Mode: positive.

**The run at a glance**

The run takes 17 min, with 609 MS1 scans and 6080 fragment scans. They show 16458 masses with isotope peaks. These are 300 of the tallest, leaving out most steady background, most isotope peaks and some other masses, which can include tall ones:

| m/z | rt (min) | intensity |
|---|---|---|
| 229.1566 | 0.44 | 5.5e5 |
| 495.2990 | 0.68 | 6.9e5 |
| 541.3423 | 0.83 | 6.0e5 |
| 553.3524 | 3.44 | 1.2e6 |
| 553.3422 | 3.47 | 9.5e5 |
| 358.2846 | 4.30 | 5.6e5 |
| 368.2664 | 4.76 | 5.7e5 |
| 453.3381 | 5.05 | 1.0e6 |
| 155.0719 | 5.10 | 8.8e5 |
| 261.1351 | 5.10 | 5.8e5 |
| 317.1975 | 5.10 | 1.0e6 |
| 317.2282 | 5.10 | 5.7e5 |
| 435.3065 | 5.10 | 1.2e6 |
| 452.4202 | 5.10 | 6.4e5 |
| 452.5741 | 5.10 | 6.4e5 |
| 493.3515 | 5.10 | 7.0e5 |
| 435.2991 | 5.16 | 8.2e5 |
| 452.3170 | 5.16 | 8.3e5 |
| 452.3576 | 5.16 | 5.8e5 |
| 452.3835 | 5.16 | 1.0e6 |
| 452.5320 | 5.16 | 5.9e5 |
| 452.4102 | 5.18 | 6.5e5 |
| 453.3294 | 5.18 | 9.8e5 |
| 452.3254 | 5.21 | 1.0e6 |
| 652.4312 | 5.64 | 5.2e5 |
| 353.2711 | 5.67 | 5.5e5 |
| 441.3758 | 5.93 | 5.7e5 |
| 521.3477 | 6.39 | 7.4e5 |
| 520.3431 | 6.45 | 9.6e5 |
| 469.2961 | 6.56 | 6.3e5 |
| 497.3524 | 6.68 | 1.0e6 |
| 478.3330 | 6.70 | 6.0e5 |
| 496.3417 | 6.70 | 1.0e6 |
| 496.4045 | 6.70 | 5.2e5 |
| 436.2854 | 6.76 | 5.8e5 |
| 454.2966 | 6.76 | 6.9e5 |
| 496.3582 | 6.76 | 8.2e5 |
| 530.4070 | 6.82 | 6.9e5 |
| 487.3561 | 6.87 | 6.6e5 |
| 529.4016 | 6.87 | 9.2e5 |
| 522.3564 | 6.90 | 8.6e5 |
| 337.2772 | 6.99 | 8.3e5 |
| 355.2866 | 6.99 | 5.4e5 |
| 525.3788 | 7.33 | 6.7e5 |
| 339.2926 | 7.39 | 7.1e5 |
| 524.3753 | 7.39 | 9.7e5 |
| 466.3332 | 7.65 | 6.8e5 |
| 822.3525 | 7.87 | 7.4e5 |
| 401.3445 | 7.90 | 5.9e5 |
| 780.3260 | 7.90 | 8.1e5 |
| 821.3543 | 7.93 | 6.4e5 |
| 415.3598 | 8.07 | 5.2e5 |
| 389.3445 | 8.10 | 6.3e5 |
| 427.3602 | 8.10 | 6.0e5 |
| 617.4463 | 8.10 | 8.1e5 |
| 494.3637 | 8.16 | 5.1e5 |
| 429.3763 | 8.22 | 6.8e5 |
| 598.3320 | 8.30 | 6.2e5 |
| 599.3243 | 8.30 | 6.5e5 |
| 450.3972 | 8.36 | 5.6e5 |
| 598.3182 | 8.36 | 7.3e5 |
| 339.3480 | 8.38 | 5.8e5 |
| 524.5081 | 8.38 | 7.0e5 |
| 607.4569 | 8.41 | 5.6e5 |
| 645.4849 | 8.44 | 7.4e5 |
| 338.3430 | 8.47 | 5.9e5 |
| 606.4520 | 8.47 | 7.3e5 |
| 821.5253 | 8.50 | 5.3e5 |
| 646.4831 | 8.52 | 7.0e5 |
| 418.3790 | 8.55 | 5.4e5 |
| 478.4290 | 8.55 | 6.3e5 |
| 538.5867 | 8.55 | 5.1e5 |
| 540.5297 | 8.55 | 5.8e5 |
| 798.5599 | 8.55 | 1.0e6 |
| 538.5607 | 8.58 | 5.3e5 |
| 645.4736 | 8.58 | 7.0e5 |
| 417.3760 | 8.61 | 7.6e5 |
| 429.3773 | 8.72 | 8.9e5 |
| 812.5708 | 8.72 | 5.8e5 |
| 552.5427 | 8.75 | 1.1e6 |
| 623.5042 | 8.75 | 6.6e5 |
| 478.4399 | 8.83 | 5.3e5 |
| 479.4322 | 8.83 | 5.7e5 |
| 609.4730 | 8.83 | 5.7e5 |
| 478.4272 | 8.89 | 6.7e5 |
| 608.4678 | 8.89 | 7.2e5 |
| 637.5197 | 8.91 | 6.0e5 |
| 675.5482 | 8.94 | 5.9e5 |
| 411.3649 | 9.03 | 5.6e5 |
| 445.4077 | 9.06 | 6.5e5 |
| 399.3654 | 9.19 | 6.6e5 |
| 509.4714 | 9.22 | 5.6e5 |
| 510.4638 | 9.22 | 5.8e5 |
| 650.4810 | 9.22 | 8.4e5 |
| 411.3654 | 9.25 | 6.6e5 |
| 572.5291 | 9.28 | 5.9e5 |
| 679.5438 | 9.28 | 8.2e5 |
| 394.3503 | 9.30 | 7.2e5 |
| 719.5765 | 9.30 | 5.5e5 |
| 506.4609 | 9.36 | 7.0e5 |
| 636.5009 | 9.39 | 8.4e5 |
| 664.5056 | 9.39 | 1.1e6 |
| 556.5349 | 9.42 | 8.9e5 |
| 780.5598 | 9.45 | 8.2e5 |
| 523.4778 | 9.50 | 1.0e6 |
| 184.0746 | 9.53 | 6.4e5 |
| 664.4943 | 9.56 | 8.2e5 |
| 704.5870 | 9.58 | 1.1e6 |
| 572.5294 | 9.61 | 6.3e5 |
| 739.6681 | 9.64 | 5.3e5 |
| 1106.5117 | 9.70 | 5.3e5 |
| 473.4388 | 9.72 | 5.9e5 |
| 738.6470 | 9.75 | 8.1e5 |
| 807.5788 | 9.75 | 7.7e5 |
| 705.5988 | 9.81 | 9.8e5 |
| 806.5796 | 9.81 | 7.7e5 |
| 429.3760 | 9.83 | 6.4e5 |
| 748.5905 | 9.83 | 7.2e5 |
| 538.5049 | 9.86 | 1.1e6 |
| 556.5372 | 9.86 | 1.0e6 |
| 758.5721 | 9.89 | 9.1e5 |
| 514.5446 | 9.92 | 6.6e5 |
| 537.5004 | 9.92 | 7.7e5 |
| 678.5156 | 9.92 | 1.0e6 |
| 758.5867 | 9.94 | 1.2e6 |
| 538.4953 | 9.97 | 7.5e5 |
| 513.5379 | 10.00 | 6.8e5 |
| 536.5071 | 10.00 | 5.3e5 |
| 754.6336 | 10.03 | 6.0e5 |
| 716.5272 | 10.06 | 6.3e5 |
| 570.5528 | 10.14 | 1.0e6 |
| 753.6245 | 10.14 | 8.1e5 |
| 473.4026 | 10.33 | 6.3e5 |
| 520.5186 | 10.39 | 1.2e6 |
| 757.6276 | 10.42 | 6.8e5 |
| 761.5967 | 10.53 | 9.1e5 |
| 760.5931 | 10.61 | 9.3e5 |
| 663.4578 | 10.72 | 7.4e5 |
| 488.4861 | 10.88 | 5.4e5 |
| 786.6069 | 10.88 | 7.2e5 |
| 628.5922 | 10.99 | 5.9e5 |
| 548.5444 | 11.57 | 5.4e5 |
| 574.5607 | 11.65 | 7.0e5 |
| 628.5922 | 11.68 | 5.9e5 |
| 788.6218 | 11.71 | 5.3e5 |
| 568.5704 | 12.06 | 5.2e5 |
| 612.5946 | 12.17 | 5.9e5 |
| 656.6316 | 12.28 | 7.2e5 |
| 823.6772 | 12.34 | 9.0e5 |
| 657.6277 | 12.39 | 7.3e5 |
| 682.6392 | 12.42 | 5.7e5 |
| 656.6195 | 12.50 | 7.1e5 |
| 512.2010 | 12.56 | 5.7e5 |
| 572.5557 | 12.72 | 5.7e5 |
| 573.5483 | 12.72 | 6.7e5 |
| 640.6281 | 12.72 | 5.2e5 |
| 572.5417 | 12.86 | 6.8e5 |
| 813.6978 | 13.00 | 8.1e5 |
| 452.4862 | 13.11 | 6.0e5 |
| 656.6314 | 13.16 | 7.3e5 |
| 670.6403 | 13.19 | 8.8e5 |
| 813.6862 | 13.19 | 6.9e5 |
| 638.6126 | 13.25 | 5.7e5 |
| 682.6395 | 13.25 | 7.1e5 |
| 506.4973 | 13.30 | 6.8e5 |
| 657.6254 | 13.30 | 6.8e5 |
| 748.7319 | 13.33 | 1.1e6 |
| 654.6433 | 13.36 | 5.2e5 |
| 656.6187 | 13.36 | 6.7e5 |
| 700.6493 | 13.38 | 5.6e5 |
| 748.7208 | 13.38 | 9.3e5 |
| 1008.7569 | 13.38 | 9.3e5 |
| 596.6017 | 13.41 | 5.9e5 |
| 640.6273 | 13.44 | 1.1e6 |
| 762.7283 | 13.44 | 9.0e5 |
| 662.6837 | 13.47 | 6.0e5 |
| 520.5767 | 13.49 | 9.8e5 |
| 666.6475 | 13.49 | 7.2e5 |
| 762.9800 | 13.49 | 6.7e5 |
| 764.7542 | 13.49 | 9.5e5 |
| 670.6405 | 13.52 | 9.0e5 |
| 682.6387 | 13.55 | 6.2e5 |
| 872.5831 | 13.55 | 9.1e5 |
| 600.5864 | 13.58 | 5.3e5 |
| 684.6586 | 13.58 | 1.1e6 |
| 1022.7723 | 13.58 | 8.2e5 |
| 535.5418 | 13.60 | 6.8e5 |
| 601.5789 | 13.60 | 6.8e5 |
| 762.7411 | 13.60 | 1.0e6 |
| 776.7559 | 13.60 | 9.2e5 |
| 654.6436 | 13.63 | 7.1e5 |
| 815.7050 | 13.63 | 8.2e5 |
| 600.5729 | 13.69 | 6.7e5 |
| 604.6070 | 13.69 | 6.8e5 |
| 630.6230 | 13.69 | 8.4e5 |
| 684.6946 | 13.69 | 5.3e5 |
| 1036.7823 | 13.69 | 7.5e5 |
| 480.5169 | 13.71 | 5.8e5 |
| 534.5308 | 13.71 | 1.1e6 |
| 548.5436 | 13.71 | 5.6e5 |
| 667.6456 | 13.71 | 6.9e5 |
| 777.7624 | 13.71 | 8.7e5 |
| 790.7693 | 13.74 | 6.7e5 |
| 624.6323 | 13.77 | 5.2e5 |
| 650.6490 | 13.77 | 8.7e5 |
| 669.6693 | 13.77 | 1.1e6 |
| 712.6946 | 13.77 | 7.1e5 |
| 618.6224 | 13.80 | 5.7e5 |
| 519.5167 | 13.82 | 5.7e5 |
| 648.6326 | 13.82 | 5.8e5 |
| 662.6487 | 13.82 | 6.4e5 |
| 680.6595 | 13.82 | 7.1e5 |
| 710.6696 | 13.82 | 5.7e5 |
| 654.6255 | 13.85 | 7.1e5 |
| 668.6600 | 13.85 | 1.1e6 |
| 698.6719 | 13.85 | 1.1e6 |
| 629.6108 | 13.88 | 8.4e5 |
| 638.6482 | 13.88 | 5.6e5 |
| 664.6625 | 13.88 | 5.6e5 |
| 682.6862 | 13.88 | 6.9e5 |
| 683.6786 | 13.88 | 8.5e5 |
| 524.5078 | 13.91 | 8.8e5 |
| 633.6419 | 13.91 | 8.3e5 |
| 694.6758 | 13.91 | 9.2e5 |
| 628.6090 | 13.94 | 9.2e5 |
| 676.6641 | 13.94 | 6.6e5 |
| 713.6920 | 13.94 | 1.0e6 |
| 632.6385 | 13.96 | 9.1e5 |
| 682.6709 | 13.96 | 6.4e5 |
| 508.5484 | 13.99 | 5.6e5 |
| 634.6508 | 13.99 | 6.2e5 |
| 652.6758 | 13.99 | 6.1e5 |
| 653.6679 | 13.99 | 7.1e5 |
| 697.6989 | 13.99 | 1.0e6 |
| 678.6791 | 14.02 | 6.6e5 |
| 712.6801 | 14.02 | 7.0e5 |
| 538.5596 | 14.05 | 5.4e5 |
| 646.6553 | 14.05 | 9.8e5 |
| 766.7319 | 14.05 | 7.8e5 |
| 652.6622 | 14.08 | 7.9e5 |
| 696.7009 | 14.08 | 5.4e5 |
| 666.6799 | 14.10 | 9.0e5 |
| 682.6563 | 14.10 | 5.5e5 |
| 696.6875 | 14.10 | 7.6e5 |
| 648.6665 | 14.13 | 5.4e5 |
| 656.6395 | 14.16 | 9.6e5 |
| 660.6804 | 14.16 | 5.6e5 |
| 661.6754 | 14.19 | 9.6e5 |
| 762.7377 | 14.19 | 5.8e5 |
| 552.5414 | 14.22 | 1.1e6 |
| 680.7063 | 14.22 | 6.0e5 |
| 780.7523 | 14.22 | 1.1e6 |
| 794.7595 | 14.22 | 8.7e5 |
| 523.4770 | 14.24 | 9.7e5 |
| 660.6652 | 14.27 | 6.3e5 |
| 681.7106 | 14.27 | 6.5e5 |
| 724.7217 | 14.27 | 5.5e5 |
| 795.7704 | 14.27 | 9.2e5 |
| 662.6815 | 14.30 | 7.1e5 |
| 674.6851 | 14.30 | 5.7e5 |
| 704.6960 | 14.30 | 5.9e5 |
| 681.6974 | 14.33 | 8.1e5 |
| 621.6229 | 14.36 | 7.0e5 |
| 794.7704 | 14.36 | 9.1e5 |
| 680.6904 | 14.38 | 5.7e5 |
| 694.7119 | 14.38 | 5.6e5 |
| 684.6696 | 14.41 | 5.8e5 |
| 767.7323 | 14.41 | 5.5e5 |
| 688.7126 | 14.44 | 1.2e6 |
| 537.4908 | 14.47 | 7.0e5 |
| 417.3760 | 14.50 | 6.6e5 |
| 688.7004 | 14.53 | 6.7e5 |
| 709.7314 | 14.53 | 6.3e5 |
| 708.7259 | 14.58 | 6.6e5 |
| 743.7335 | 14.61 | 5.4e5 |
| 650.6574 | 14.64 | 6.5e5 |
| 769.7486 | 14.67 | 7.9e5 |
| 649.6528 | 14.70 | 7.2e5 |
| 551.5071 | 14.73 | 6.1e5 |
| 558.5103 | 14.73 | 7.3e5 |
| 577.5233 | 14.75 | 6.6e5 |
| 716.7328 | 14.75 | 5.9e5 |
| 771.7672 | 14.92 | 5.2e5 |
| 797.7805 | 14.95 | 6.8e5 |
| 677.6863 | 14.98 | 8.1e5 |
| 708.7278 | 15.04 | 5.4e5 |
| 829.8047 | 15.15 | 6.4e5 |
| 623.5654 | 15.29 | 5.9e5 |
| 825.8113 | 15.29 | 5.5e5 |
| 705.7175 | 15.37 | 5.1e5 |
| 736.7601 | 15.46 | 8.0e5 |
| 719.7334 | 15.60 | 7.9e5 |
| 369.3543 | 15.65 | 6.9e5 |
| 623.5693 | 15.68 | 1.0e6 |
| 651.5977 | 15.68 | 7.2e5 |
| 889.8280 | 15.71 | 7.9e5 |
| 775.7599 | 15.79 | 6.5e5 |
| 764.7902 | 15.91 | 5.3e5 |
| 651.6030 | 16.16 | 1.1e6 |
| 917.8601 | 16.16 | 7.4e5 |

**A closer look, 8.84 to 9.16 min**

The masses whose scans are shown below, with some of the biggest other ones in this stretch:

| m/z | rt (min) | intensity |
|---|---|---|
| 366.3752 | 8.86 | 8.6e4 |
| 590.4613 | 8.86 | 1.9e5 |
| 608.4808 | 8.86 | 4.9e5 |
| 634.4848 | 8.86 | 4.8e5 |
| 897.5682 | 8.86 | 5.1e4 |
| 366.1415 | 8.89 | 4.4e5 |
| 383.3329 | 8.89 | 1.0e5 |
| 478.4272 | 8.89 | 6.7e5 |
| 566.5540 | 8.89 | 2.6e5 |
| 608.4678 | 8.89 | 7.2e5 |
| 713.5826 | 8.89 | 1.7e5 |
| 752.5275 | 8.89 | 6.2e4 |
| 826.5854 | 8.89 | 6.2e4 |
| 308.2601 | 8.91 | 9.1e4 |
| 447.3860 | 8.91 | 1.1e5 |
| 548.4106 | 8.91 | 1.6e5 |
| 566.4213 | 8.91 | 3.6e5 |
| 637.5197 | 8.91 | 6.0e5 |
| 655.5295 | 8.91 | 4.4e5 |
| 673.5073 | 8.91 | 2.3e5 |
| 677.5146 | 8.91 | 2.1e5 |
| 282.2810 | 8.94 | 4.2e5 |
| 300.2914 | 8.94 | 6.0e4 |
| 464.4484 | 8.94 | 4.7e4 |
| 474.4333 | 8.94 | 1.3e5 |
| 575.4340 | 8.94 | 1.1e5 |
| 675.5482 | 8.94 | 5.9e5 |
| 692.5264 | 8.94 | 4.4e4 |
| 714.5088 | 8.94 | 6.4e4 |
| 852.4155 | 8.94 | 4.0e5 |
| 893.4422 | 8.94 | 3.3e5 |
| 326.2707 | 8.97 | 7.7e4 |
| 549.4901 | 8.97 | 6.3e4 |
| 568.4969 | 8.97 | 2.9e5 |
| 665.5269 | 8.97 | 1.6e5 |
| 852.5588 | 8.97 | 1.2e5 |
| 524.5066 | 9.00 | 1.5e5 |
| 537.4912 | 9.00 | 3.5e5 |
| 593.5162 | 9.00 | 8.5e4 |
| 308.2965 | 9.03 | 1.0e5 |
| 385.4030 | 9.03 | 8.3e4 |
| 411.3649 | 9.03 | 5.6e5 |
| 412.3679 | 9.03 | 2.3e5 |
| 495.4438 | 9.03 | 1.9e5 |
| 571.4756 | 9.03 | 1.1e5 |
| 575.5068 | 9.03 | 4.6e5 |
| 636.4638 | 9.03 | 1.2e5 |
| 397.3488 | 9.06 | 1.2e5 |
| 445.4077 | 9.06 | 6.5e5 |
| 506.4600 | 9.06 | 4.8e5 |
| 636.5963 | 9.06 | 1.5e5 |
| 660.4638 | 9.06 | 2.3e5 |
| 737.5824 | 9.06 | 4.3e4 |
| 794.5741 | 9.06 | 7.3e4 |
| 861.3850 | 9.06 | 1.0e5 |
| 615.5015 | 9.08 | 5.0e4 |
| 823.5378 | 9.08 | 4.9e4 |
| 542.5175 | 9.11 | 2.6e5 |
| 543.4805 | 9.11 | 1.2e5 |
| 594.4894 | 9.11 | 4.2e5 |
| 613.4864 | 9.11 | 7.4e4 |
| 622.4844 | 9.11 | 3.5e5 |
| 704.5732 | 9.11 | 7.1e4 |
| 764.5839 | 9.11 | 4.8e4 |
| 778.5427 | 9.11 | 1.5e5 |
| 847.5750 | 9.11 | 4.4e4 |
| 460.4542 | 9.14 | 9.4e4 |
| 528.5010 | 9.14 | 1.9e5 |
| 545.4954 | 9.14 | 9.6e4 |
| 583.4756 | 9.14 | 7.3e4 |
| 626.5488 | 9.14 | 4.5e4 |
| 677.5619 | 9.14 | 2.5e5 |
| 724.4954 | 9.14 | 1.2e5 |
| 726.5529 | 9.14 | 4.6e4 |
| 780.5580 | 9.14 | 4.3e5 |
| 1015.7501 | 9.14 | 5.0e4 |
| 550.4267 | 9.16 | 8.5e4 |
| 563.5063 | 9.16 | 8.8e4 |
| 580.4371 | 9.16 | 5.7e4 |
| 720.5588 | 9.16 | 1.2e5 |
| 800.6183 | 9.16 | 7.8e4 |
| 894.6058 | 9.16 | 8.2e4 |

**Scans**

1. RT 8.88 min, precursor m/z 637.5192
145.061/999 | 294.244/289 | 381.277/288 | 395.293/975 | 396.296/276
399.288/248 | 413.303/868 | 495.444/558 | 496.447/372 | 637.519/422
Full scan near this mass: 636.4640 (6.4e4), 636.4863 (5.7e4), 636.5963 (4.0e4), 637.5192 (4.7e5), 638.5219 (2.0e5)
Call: Tentatively CC(C)CCCCCCCCCCCC(=O)OC(CCCCCCCCCCCC(C)C)CC(=O)NCC(=O)NC(CO)C(=O)O or a related isomer (C37H70N2O7, [M+H-H2O]+).
Chance of each structure for C37H70N2O7 [M+H-H2O]+: CC(C)CCCCCCCCCCCC(=O)OC(CCCCCCCCCCCC(C)C)CC(=O)NCC(=O)NC(CO)C(=O)O, p=32%; other, p=68%
Peak formulas, by exact mass: 145.061 C5H9N2O3+; 294.244 C18H32NO2+; 381.277 C21H37N2O4+; 395.293 C22H39N2O4+; 399.288 C21H39N2O5+; 413.303 C22H41N2O5+; 495.444 C31H59O4+; 637.519 C37H69N2O6+ (precursor)

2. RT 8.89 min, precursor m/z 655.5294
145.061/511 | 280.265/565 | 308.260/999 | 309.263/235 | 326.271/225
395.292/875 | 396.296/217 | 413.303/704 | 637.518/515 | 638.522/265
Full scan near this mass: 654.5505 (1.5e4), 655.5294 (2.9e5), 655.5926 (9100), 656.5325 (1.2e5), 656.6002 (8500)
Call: Elutes with scan 1, and the two masses fit one molecule, C37H70N2O7, as [M+H-H2O]+ there and [M+H]+ here. That would make the ion C37H71N2O7+.
Chance of each structure for C37H70N2O7 [M+H]+: CC(C)CCCCCCCCCCCC(=O)OC(CCCCCCCCCCCC(C)C)CC(=O)NCC(=O)NC(CO)C(=O)O, p=49%; NAGlySer 15:0/17:0, CCCCCCCCCCCCCCC(=O)OC(CCCCCCCC)CCCCCCCC(=O)NCC(=O)NC(CO)C(=O)O, p=5%; other, p=46%
Peak formulas, by exact mass: 145.061 C5H9N2O3+; 280.265 C18H34NO+; 308.260 C19H34NO2+; 326.271 C19H36NO3+; 395.292 C22H39N2O4+; 413.303 C22H41N2O5+; 637.518 C37H69N2O6+; 638.522 C37H70N2O6+•

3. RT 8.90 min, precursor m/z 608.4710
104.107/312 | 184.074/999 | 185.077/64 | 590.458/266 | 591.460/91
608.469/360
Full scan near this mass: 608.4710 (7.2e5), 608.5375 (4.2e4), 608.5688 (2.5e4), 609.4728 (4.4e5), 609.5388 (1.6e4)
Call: Lipid: LPC 24:0 (C32H66NO7P, [M+H]+).
Peak formulas, by exact mass: 104.107 C5H14NO+; 184.074 C5H15NO4P+; 590.458 C32H65NO6P+; 608.469 C32H67NO7P+ (precursor)

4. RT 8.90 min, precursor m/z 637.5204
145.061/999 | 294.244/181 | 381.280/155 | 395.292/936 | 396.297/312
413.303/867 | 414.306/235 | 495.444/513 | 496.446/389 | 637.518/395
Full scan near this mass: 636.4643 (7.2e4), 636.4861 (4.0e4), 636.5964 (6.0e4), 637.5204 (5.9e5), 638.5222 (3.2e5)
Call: Tentatively CC(C)CCCCCCCCCCCC(=O)OC(CCCCCCCCCCCC(C)C)CC(=O)NCC(=O)NC(CO)C(=O)O or a related isomer (C37H70N2O7, [M+H-H2O]+).
Chance of each structure for C37H70N2O7 [M+H-H2O]+: CC(C)CCCCCCCCCCCC(=O)OC(CCCCCCCCCCCC(C)C)CC(=O)NCC(=O)NC(CO)C(=O)O, p=32%; other, p=68%
Peak formulas, by exact mass: 145.061 C5H9N2O3+; 294.244 C18H32NO2+; 395.292 C22H39N2O4+; 413.303 C22H41N2O5+; 495.444 C31H59O4+; 637.518 C37H69N2O6+ (precursor)

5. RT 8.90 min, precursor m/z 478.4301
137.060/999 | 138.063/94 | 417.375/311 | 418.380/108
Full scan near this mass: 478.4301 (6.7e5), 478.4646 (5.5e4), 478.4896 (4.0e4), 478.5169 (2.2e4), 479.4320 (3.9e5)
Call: Ranked ion formulas (unconfirmed): C30H56NO3+ 0.48.

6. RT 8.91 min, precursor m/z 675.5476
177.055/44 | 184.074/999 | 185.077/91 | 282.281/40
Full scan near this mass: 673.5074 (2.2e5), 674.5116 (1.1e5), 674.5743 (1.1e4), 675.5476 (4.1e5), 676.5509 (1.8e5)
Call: Level 3: SM 32:1;O2 | C37H75N2O6P | [M+H]+. Only the total of carbons and double bonds is known.
Peak formulas, by exact mass: 177.055 C10H9O3+; 184.074 C5H15NO4P+; 282.281 C18H36NO+

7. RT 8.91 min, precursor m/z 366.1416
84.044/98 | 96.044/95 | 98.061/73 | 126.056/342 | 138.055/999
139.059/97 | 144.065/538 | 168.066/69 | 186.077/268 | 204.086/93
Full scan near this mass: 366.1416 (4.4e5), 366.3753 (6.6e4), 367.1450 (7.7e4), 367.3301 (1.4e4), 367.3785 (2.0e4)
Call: Putatively Glycan Lacto-N-biose (C14H25NO11, [M+H-H2O]+): CC(=O)NC1C(O)OC(CO)C(O)C1OC1OC(CO)C(O)C(O)C1O Isomers are not excluded.
Peak formulas, by exact mass: 84.044 C4H6NO+; 96.044 C5H6NO+; 98.061 C5H8NO+; 126.056 C6H8NO2+; 138.055 C7H8NO2+; 144.065 C6H10NO3+; 168.066 C8H10NO3+; 186.077 C8H12NO4+; 204.086 C8H14NO5+

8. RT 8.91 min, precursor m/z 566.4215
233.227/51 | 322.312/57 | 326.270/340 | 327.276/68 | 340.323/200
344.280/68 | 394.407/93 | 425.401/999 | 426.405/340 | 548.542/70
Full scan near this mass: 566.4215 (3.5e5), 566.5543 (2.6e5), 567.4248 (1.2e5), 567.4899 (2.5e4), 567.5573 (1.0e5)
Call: Lipid: LPE 24:0 (C29H60NO7P, [M+H]+).
Peak formulas, by exact mass: 233.227 C17H29+; 322.312 C21H40NO+; 326.270 C19H36NO3+; 340.323 C21H42NO2+; 344.280 C19H38NO4+; 394.407 C26H52NO+; 425.401 C27H53O3+

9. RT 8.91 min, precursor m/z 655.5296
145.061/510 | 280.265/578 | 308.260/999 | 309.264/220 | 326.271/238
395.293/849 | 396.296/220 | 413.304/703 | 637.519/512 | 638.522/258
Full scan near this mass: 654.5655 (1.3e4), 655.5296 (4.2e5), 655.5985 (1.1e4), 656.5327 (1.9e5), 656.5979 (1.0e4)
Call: Elutes with scan 1, and together they fit one molecule, C37H70N2O7, as [M+H-H2O]+ there and [M+H]+ here. The ion is then C37H71N2O7+.
Chance of each structure for C37H70N2O7 [M+H]+: CC(C)CCCCCCCCCCCC(=O)OC(CCCCCCCCCCCC(C)C)CC(=O)NCC(=O)NC(CO)C(=O)O, p=49%; NAGlySer 15:0/17:0, CCCCCCCCCCCCCCC(=O)OC(CCCCCCCC)CCCCCCCC(=O)NCC(=O)NC(CO)C(=O)O, p=5%; other, p=46%
Peak formulas, by exact mass: 145.061 C5H9N2O3+; 280.265 C18H34NO+; 308.260 C19H34NO2+; 326.271 C19H36NO3+; 395.293 C22H39N2O4+; 413.304 C22H41N2O5+; 637.519 C37H69N2O6+; 638.522 C37H70N2O6+•

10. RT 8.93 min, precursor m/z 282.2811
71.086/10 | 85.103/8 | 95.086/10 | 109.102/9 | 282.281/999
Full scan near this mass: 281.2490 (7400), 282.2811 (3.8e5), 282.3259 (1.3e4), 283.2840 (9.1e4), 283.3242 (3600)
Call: Composition C18H36NO+; not identified further.
Peak formulas, by exact mass: 71.086 C5H11+; 95.086 C7H11+; 109.102 C8H13+; 282.281 C18H36NO+ (precursor)

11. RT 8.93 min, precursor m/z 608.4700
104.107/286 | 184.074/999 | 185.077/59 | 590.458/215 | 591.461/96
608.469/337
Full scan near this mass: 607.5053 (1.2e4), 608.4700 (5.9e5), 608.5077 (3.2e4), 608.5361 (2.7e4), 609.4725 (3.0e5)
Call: Level 3: LPC 24:0 | C32H66NO7P | [M+H]+.
Peak formulas, by exact mass: 104.107 C5H14NO+; 184.074 C5H15NO4P+; 590.458 C32H65NO6P+; 608.469 C32H67NO7P+ (precursor)

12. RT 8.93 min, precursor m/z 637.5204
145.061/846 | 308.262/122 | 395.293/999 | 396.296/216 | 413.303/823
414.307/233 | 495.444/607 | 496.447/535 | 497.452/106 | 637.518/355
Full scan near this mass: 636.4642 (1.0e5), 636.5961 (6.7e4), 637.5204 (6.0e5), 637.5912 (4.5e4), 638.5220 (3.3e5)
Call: Tentatively CC(C)CCCCCCCCCCCC(=O)OC(CCCCCCCCCCCC(C)C)CC(=O)NCC(=O)NC(CO)C(=O)O or a related isomer (C37H70N2O7, [M+H-H2O]+).
Chance of each structure for C37H70N2O7 [M+H-H2O]+: CC(C)CCCCCCCCCCCC(=O)OC(CCCCCCCCCCCC(C)C)CC(=O)NCC(=O)NC(CO)C(=O)O, p=32%; other, p=68%
Peak formulas, by exact mass: 145.061 C5H9N2O3+; 308.262 C19H34NO2+; 395.293 C22H39N2O4+; 413.303 C22H41N2O5+; 495.444 C31H59O4+; 637.518 C37H69N2O6+ (precursor)

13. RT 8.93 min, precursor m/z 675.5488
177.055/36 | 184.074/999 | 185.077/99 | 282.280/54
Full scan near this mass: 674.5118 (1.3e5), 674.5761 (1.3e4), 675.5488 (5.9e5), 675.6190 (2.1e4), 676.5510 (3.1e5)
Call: Level 3: SM 32:1;O2 | C37H75N2O6P | [M+H]+. Sum composition; the individual chains are not resolved.
Peak formulas, by exact mass: 184.074 C5H15NO4P+; 282.280 C18H36NO+

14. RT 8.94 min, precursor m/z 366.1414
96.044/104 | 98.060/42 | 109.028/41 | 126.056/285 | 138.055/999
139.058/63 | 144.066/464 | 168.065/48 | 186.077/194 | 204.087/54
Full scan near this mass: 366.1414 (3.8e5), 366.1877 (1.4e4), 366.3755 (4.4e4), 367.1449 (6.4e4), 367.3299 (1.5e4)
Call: Neutral formula C14H25NO11 ([M+H-H2O]+); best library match Glycan Lacto-N-biose, SMILES CC(=O)NC1C(O)OC(CO)C(O)C1OC1OC(CO)C(O)C(O)C1O. Regioisomers cannot be ruled out by MS2.
Peak formulas, by exact mass: 96.044 C5H6NO+; 98.060 C5H8NO+; 109.028 C6H5O2+; 126.056 C6H8NO2+; 138.055 C7H8NO2+; 144.066 C6H10NO3+; 186.077 C8H12NO4+; 204.087 C8H14NO5+

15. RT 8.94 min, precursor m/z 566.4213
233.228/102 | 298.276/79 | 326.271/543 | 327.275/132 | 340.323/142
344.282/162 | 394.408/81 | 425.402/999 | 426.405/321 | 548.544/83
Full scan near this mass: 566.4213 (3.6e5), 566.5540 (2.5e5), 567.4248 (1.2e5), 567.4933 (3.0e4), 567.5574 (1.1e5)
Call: LPE 24:0, C29H60NO7P, [M+H]+; lysophosphatidylethanolamine by its class-specific fragments. The spectrum gives chain length, not branching or attachment site.
Peak formulas, by exact mass: 233.228 C17H29+; 298.276 C18H36NO2+; 326.271 C19H36NO3+; 340.323 C21H42NO2+; 344.282 C19H38NO4+; 394.408 C26H52NO+; 425.402 C27H53O3+

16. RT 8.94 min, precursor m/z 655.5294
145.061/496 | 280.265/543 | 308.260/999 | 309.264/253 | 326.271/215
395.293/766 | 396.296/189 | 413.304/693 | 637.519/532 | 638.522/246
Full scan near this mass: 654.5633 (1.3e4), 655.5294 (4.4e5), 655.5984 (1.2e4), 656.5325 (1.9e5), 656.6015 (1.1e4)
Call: Comes out with scan 1, and together they fit one molecule, C37H70N2O7, as [M+H-H2O]+ there and [M+H]+ here. That would make the ion C37H71N2O7+.
Chance of each structure for C37H70N2O7 [M+H]+: CC(C)CCCCCCCCCCCC(=O)OC(CCCCCCCCCCCC(C)C)CC(=O)NCC(=O)NC(CO)C(=O)O, p=49%; NAGlySer 15:0/17:0, CCCCCCCCCCCCCCC(=O)OC(CCCCCCCC)CCCCCCCC(=O)NCC(=O)NC(CO)C(=O)O, p=5%; other, p=46%
Peak formulas, by exact mass: 145.061 C5H9N2O3+; 280.265 C18H34NO+; 308.260 C19H34NO2+; 326.271 C19H36NO3+; 395.293 C22H39N2O4+; 413.304 C22H41N2O5+; 637.519 C37H69N2O6+

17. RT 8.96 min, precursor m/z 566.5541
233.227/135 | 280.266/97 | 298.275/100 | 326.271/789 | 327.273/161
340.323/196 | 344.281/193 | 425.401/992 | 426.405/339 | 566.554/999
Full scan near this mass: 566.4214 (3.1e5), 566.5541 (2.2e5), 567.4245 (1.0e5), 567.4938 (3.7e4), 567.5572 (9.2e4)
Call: Tentative composition C36H72NO3+. The spectrum may be mixed.
Peak formulas, by exact mass: 233.227 C17H29+; 280.266 C18H34NO+; 298.275 C18H36NO2+; 326.271 C19H36NO3+; 340.323 C21H42NO2+; 425.401 C27H53O3+; 566.554 C36H72NO3+ (precursor)

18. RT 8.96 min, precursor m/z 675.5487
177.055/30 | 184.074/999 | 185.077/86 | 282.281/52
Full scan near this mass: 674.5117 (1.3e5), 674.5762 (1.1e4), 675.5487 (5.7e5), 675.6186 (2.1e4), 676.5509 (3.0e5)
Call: Lipid: SM 32:1;O2 (C37H75N2O6P, [M+H]+).
Peak formulas, by exact mass: 184.074 C5H15NO4P+; 282.281 C18H36NO+

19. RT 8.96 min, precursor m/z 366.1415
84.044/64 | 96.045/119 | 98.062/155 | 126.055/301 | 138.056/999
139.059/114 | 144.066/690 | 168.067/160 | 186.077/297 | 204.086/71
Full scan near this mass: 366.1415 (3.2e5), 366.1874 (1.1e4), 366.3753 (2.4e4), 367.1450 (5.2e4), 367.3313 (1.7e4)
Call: Glycan Lacto-N-biose, CC(=O)NC1C(O)OC(CO)C(O)C1OC1OC(CO)C(O)C(O)C1O or a close isomer (C14H25NO11, [M+H-H2O]+). Class: Organooxygen compounds.
Chance of each structure for C14H25NO11 [M+H-H2O]+: Glycan Lacto-N-biose, CC(=O)NC1C(O)OC(CO)C(O)C1OC1OC(CO)C(O)C(O)C1O, p=20%; Gal.beta.1-4GlcNAc, CC(=O)NC1C(O)OC(CO)C(OC2OC(CO)C(O)C(O)C2O)C1O, p=7%; GlcNAcbeta1-3Galbeta, CC(=O)NC1C(OC2C(O)C(O)OC(CO)C2O)OC(CO)C(O)C1O, p=5%; beta-Galp-(1->6)-GlcNAcp, CC(=O)NC1C(O)OC(COC2OC(CO)C(O)C(O)C2O)C(O)C1O, p=4%; beta-GalNAc-(1->4)-Gal, CC(=O)NC1C(OC2C(CO)OC(O)C(O)C2O)OC(CO)C(O)C1O, p=4%; other, p=60%
Peak formulas, by exact mass: 84.044 C4H6NO+; 96.045 C5H6NO+; 126.055 C6H8NO2+; 138.056 C7H8NO2+; 144.066 C6H10NO3+; 168.067 C8H10NO3+; 186.077 C8H12NO4+; 204.086 C8H14NO5+

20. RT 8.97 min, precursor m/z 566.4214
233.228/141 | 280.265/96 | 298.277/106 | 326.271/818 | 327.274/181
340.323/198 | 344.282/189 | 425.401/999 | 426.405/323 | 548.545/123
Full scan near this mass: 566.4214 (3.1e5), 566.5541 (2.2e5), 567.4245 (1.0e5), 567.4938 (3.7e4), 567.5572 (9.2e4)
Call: Fragments are those of a lysophosphatidylethanolamine. Mass fits LPE 24:0, C29H60NO7P, as [M+H]+.
Peak formulas, by exact mass: 233.228 C17H29+; 280.265 C18H34NO+; 298.277 C18H36NO2+; 326.271 C19H36NO3+; 340.323 C21H42NO2+; 344.282 C19H38NO4+; 425.401 C27H53O3+

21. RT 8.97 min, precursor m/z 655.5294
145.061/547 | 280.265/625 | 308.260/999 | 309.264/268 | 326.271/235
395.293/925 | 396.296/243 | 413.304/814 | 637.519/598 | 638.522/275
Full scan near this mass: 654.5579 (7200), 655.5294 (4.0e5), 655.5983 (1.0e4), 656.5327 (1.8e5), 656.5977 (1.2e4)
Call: Elutes with scan 1, and the two masses fit one molecule, C37H70N2O7, as [M+H-H2O]+ there and [M+H]+ here. That would make the ion C37H71N2O7+.
Chance of each structure for C37H70N2O7 [M+H]+: CC(C)CCCCCCCCCCCC(=O)OC(CCCCCCCCCCCC(C)C)CC(=O)NCC(=O)NC(CO)C(=O)O, p=49%; NAGlySer 15:0/17:0, CCCCCCCCCCCCCCC(=O)OC(CCCCCCCC)CCCCCCCC(=O)NCC(=O)NC(CO)C(=O)O, p=5%; other, p=46%
Peak formulas, by exact mass: 145.061 C5H9N2O3+; 280.265 C18H34NO+; 308.260 C19H34NO2+; 326.271 C19H36NO3+; 395.293 C22H39N2O4+; 413.304 C22H41N2O5+; 637.519 C37H69N2O6+

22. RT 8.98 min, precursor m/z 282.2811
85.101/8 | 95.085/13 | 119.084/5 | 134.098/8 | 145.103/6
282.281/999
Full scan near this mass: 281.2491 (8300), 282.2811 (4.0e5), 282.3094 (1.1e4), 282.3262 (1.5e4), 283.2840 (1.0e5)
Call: Composition C18H36NO+; not identified further.
Peak formulas, by exact mass: 85.101 C6H13+; 95.085 C7H11+; 282.281 C18H36NO+ (precursor)

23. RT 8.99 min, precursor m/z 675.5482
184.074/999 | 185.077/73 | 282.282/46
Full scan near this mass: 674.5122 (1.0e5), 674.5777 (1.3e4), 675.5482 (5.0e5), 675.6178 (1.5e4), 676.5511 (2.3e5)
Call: Fragments are those of a sphingomyelin. Mass fits SM 32:1;O2, C37H75N2O6P, as [M+H]+. Sum composition; the individual chains are not resolved.
Peak formulas, by exact mass: 184.074 C5H15NO4P+; 282.282 C18H36NO+

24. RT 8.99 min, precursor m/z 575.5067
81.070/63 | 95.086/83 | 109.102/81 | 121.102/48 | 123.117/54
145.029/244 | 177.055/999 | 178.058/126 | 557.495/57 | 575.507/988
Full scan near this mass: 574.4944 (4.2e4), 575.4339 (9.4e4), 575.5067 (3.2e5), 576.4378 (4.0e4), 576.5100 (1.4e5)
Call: Tentative composition C37H67O4+.
Peak formulas, by exact mass: 81.070 C6H9+; 95.086 C7H11+; 109.102 C8H13+; 121.102 C9H13+; 123.117 C9H15+; 145.029 C9H5O2+; 177.055 C10H9O3+; 557.495 C37H65O3+; 575.507 C37H67O4+ (precursor)

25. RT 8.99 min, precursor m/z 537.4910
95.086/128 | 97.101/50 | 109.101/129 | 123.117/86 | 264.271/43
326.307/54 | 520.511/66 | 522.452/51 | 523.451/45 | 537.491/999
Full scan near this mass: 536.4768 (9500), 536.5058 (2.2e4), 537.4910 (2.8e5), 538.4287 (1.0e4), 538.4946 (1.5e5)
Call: Tentative composition C34H65O4+.

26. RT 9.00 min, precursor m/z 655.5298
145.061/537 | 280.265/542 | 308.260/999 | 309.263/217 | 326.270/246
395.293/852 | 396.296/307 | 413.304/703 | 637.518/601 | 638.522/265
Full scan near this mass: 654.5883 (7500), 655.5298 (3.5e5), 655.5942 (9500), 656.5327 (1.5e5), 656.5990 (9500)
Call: Elutes with scan 1, and together they fit one molecule, C37H70N2O7, as [M+H-H2O]+ there and [M+H]+ here. So this ion is probably C37H71N2O7+.
Chance of each structure for C37H70N2O7 [M+H]+: CC(C)CCCCCCCCCCCC(=O)OC(CCCCCCCCCCCC(C)C)CC(=O)NCC(=O)NC(CO)C(=O)O, p=49%; NAGlySer 15:0/17:0, CCCCCCCCCCCCCCC(=O)OC(CCCCCCCC)CCCCCCCC(=O)NCC(=O)NC(CO)C(=O)O, p=5%; other, p=46%
Peak formulas, by exact mass: 145.061 C5H9N2O3+; 280.265 C18H34NO+; 308.260 C19H34NO2+; 326.270 C19H36NO3+; 395.293 C22H39N2O4+; 413.304 C22H41N2O5+; 637.518 C37H69N2O6+

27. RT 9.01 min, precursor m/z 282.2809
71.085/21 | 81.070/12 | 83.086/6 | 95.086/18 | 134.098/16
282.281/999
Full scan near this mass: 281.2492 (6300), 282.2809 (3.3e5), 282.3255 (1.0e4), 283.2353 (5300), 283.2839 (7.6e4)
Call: Composition C18H36NO+; not identified further.
Peak formulas, by exact mass: 71.085 C5H11+; 81.070 C6H9+; 83.086 C6H11+; 95.086 C7H11+; 282.281 C18H36NO+ (precursor)

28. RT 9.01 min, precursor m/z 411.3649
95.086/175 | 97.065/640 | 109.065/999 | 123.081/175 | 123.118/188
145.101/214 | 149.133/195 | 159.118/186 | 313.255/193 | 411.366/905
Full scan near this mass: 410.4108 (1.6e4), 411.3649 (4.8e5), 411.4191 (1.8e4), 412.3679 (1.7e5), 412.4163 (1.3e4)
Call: Ion C29H47O+, likely [M+H]+ of C29H46O; structure open. Class: Steroids and steroid derivatives.
Chance of each structure for C29H46O [M+H]+: Stigmasta-4,22-dien-3-one, CCC(C=CC(C)C1CCC2C3CCC4=CC(=O)CCC4(C)C3CCC12C)C(C)C, p=21%; C=C(CCC(C)C1CCC2C3CCC4=CC(=O)CCC4(C)C3CCC12C)C(C)CC, p=3%; other, p=76%
Peak formulas, by exact mass: 95.086 C7H11+; 97.065 C6H9O+; 109.065 C7H9O+; 123.081 C8H11O+; 123.118 C9H15+; 145.101 C11H13+; 149.133 C11H17+; 159.118 C12H15+; 313.255 C22H33O+; 411.366 C29H47O+ (precursor)

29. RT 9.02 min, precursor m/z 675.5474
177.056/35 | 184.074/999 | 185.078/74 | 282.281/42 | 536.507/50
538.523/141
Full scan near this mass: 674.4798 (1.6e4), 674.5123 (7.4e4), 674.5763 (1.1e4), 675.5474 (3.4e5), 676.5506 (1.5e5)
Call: sphingomyelin; SM 32:1;O2; C37H75N2O6P; [M+H]+.
Peak formulas, by exact mass: 184.074 C5H15NO4P+; 282.281 C18H36NO+; 536.507 C34H66NO3+; 538.523 C34H68NO3+

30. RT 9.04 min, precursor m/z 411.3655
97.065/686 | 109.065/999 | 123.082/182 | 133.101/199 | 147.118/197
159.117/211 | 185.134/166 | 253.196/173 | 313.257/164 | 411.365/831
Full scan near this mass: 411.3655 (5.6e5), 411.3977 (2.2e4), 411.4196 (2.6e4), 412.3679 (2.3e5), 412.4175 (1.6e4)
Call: Ion C29H47O+, likely [M+H]+ of C29H46O; structure open. Class: Steroids and steroid derivatives.
Chance of each structure for C29H46O [M+H]+: Stigmasta-4,22-dien-3-one, CCC(C=CC(C)C1CCC2C3CCC4=CC(=O)CCC4(C)C3CCC12C)C(C)C, p=21%; C=C(CCC(C)C1CCC2C3CCC4=CC(=O)CCC4(C)C3CCC12C)C(C)CC, p=3%; other, p=76%
Peak formulas, by exact mass: 97.065 C6H9O+; 109.065 C7H9O+; 133.101 C10H13+; 147.118 C11H15+; 159.117 C12H15+; 185.134 C14H17+; 253.196 C19H25+; 411.365 C29H47O+ (precursor)

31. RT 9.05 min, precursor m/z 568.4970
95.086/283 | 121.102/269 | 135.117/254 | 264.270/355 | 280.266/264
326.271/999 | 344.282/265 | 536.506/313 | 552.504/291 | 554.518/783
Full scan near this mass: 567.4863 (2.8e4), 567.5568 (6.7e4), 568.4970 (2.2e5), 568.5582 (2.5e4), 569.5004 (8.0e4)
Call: Ion C34H66NO5+, likely [M+H]+ of C34H65NO5; structure open. Class: Carboxylic acids and derivatives.
Peak formulas, by exact mass: 95.086 C7H11+; 121.102 C9H13+; 135.117 C10H15+; 264.270 C18H34N+; 280.266 C18H34NO+; 326.271 C19H36NO3+; 344.282 C19H38NO4+

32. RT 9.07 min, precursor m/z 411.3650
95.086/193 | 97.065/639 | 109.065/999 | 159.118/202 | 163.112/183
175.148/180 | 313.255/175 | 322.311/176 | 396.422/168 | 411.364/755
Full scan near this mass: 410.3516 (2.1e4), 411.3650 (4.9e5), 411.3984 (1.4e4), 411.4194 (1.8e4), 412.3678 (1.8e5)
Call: Ion C29H47O+, likely [M+H]+ of C29H46O; structure open. Class: Steroids and steroid derivatives.
Chance of each structure for C29H46O [M+H]+: Stigmasta-4,22-dien-3-one, CCC(C=CC(C)C1CCC2C3CCC4=CC(=O)CCC4(C)C3CCC12C)C(C)C, p=21%; C=C(CCC(C)C1CCC2C3CCC4=CC(=O)CCC4(C)C3CCC12C)C(C)CC, p=3%; other, p=76%
Peak formulas, by exact mass: 95.086 C7H11+; 97.065 C6H9O+; 109.065 C7H9O+; 159.118 C12H15+; 163.112 C11H15O+; 175.148 C13H19+; 313.255 C22H33O+; 411.364 C29H47O+ (precursor)

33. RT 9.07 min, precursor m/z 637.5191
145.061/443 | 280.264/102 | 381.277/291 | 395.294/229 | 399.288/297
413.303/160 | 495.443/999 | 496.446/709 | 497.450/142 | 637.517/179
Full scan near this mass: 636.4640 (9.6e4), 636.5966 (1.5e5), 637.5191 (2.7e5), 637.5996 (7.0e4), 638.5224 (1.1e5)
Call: Tentatively CC(C)CCCCCCCCCCCC(=O)OC(CCCCCCCCCCCC(C)C)CC(=O)NCC(=O)NC(CO)C(=O)O or a related isomer (C37H70N2O7, [M+H-H2O]+).
Chance of each structure for C37H70N2O7 [M+H-H2O]+: CC(C)CCCCCCCCCCCC(=O)OC(CCCCCCCCCCCC(C)C)CC(=O)NCC(=O)NC(CO)C(=O)O, p=32%; other, p=68%
Peak formulas, by exact mass: 145.061 C5H9N2O3+; 280.264 C18H34NO+; 381.277 C21H37N2O4+; 395.294 C22H39N2O4+; 399.288 C21H39N2O5+; 413.303 C22H41N2O5+; 495.443 C31H59O4+; 637.517 C37H69N2O6+ (precursor)

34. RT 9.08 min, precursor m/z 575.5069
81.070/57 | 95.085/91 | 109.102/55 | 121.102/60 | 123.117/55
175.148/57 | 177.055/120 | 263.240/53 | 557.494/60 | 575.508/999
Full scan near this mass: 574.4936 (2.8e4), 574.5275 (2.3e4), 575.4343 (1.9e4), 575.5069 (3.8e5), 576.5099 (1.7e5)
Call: Tentative composition C37H67O4+.
Peak formulas, by exact mass: 81.070 C6H9+; 95.085 C7H11+; 109.102 C8H13+; 121.102 C9H13+; 123.117 C9H15+; 175.148 C13H19+; 177.055 C10H9O3+; 557.494 C37H65O3+; 575.508 C37H67O4+ (precursor)

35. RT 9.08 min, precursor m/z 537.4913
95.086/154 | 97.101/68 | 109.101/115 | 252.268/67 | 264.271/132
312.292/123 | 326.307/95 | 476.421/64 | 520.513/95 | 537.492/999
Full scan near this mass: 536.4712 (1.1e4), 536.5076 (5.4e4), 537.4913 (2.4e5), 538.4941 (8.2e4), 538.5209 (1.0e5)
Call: Tentative composition C34H65O4+. This scan alone may not settle the call.

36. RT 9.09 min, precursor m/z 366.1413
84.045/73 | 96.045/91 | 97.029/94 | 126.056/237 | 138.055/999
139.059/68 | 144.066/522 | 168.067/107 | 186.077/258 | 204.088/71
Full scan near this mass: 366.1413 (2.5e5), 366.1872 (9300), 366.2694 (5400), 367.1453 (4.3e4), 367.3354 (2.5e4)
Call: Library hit: Glycan Lacto-N-biose; C14H25NO11; [M+H-H2O]+; CC(=O)NC1C(O)OC(CO)C(O)C1OC1OC(CO)C(O)C(O)C1O. Stereochemistry is not determined.
Peak formulas, by exact mass: 84.045 C4H6NO+; 96.045 C5H6NO+; 97.029 C5H5O2+; 126.056 C6H8NO2+; 138.055 C7H8NO2+; 144.066 C6H10NO3+; 168.067 C8H10NO3+; 186.077 C8H12NO4+; 204.088 C8H14NO5+

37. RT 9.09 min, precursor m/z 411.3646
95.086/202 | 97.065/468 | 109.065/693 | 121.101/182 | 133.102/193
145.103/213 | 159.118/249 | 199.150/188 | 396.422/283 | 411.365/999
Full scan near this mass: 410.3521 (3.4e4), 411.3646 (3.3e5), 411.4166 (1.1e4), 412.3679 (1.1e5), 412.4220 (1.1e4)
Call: Ion C29H47O+, likely [M+H]+ of C29H46O; structure open. Class: Steroids and steroid derivatives.
Chance of each structure for C29H46O [M+H]+: Stigmasta-4,22-dien-3-one, CCC(C=CC(C)C1CCC2C3CCC4=CC(=O)CCC4(C)C3CCC12C)C(C)C, p=21%; C=C(CCC(C)C1CCC2C3CCC4=CC(=O)CCC4(C)C3CCC12C)C(C)CC, p=3%; other, p=76%
Peak formulas, by exact mass: 95.086 C7H11+; 97.065 C6H9O+; 109.065 C7H9O+; 121.101 C9H13+; 133.102 C10H13+; 159.118 C12H15+; 199.150 C15H19+; 411.365 C29H47O+ (precursor)

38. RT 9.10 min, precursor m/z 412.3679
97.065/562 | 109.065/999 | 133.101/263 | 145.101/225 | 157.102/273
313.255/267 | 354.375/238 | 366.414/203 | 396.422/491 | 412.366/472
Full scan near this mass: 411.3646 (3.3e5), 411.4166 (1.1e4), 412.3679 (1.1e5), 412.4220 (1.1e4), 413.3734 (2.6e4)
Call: Ion C29H47O+, likely [M+H]+ of C29H46O; structure open. Class: Steroids and steroid derivatives. What was isolated is the M+1 isotope of that ion.

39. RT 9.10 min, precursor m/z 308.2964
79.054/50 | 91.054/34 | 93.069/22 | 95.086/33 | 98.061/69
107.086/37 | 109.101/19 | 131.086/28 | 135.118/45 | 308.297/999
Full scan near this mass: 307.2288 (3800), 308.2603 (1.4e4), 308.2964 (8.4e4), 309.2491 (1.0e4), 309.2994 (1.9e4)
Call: Tentative composition C20H38NO+.
Peak formulas, by exact mass: 79.054 C6H7+; 91.054 C7H7+; 93.069 C7H9+; 95.086 C7H11+; 98.061 C5H8NO+; 107.086 C8H11+; 109.101 C8H13+; 131.086 C10H11+; 135.118 C10H15+; 308.297 C20H38NO+ (precursor)

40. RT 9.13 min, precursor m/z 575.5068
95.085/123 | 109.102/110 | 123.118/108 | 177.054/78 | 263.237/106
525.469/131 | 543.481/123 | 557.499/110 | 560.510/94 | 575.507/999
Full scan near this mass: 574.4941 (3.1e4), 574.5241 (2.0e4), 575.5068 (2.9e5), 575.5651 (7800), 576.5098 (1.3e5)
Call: Tentative composition C37H67O4+.
Peak formulas, by exact mass: 95.085 C7H11+; 109.102 C8H13+; 123.118 C9H15+; 177.054 C10H9O3+; 263.237 C18H31O+; 525.469 C36H61O2+; 543.481 C36H63O3+; 575.507 C37H67O4+ (precursor)

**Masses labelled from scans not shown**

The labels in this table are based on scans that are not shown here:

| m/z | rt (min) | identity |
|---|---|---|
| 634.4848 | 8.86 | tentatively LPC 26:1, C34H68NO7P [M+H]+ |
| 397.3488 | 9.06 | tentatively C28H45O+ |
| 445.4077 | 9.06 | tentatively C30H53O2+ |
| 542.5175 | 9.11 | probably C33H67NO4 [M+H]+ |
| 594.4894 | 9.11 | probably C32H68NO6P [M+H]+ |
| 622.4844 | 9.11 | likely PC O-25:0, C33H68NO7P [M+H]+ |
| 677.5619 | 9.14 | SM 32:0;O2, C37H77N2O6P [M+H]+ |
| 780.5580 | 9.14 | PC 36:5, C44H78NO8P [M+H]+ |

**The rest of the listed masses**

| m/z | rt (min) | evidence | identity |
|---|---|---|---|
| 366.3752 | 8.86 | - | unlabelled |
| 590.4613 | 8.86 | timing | probably [M+H-H2O]+ of the molecule that gives 608.4678 (LPC 24:0) |
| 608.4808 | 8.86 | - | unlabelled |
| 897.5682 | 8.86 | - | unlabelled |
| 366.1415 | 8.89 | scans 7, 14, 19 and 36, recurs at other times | putatively Glycan Lacto-N-biose or an isomer, C14H25NO11 [M+H-H2O]+ (perhaps background, or a peak's tail) |
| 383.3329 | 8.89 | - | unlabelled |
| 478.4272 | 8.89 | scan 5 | unlabelled |
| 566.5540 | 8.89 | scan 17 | tentatively C36H72NO3+ (the spectrum may be mixed) |
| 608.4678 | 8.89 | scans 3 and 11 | LPC 24:0, C32H66NO7P [M+H]+ |
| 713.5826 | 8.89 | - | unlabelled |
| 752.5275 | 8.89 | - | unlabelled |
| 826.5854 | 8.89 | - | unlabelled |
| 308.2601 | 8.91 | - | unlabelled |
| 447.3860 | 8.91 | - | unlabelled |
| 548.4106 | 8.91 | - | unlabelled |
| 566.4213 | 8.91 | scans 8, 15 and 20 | LPE 24:0, C29H60NO7P [M+H]+ |
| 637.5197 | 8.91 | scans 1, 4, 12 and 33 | tentatively CC(C)CCCCCCCCCCCC(=O)OC(CCCCCCCCCCCC(C)C)CC(=O)NCC(=O)NC(CO)C(=O)O or an isomer, C37H70N2O7 [M+H-H2O]+ |
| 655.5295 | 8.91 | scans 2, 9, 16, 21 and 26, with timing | probably [M+H]+ of the molecule that gives 637.5197 (C37H70N2O7) |
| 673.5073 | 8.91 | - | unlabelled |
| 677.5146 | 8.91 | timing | probably [M+Na]+ of the molecule that gives 637.5197 (C37H70N2O7) |
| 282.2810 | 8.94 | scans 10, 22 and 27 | C18H36NO+ |
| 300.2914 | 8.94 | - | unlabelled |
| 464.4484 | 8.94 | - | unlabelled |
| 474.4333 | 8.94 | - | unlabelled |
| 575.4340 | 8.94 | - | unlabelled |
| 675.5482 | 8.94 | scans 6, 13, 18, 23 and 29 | SM 32:1;O2, C37H75N2O6P [M+H]+ |
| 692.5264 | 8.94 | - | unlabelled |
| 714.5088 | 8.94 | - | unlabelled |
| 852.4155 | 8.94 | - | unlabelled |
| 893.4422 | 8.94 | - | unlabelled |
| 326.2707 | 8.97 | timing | probably an in-source fragment of the molecule that gives 568.4969 (C34H65NO5) |
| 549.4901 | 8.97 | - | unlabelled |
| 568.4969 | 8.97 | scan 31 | probably C34H65NO5 [M+H]+ |
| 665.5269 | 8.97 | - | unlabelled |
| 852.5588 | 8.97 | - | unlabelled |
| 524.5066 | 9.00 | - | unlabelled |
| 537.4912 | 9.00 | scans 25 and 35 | tentatively C34H65O4+ |
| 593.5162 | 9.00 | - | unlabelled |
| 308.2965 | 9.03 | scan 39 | tentatively C20H38NO+ |
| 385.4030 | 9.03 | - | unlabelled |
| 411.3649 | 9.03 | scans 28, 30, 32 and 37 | probably C29H46O [M+H]+ |
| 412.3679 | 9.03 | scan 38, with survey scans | probably an isotope peak of 411.3649 |
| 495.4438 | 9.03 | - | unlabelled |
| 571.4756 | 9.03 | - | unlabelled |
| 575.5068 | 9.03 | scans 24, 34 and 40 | tentatively C37H67O4+ |
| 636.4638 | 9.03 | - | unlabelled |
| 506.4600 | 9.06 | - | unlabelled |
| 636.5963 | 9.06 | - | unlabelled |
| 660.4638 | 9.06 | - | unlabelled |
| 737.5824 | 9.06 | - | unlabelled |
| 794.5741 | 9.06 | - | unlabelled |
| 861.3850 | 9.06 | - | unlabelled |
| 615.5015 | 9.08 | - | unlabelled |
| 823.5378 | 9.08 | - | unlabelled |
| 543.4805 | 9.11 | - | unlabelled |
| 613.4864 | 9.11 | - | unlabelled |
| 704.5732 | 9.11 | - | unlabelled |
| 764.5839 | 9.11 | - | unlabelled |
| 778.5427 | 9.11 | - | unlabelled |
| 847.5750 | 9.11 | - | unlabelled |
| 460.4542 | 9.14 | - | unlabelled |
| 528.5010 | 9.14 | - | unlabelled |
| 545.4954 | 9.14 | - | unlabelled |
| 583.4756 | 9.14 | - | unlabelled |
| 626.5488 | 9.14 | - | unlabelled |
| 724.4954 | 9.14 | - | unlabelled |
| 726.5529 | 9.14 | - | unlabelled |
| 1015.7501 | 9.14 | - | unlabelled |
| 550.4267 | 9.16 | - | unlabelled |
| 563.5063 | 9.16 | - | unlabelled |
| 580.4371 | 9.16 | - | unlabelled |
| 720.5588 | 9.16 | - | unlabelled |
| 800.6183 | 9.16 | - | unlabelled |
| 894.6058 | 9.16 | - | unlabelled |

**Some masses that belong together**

- At 8.89 min, 2 masses probably come from one molecule, LPC 24:0 (C32H66NO7P): 608.4678 [M+H]+ and 590.4613 [M+H-H2O]+.
- At 8.91 min, 3 masses probably come from one molecule, tentatively CC(C)CCCCCCCCCCCC(=O)OC(CCCCCCCCCCCC(C)C)CC(=O)NCC(=O)NC(CO)C(=O)O or an isomer (C37H70N2O7): 637.5197 [M+H-H2O]+, 655.5295 [M+H]+ and 677.5146 [M+Na]+.
- At 8.97 min, 2 masses probably come from one molecule, C34H65NO5: 568.4969 [M+H]+ and 326.2707 fragment.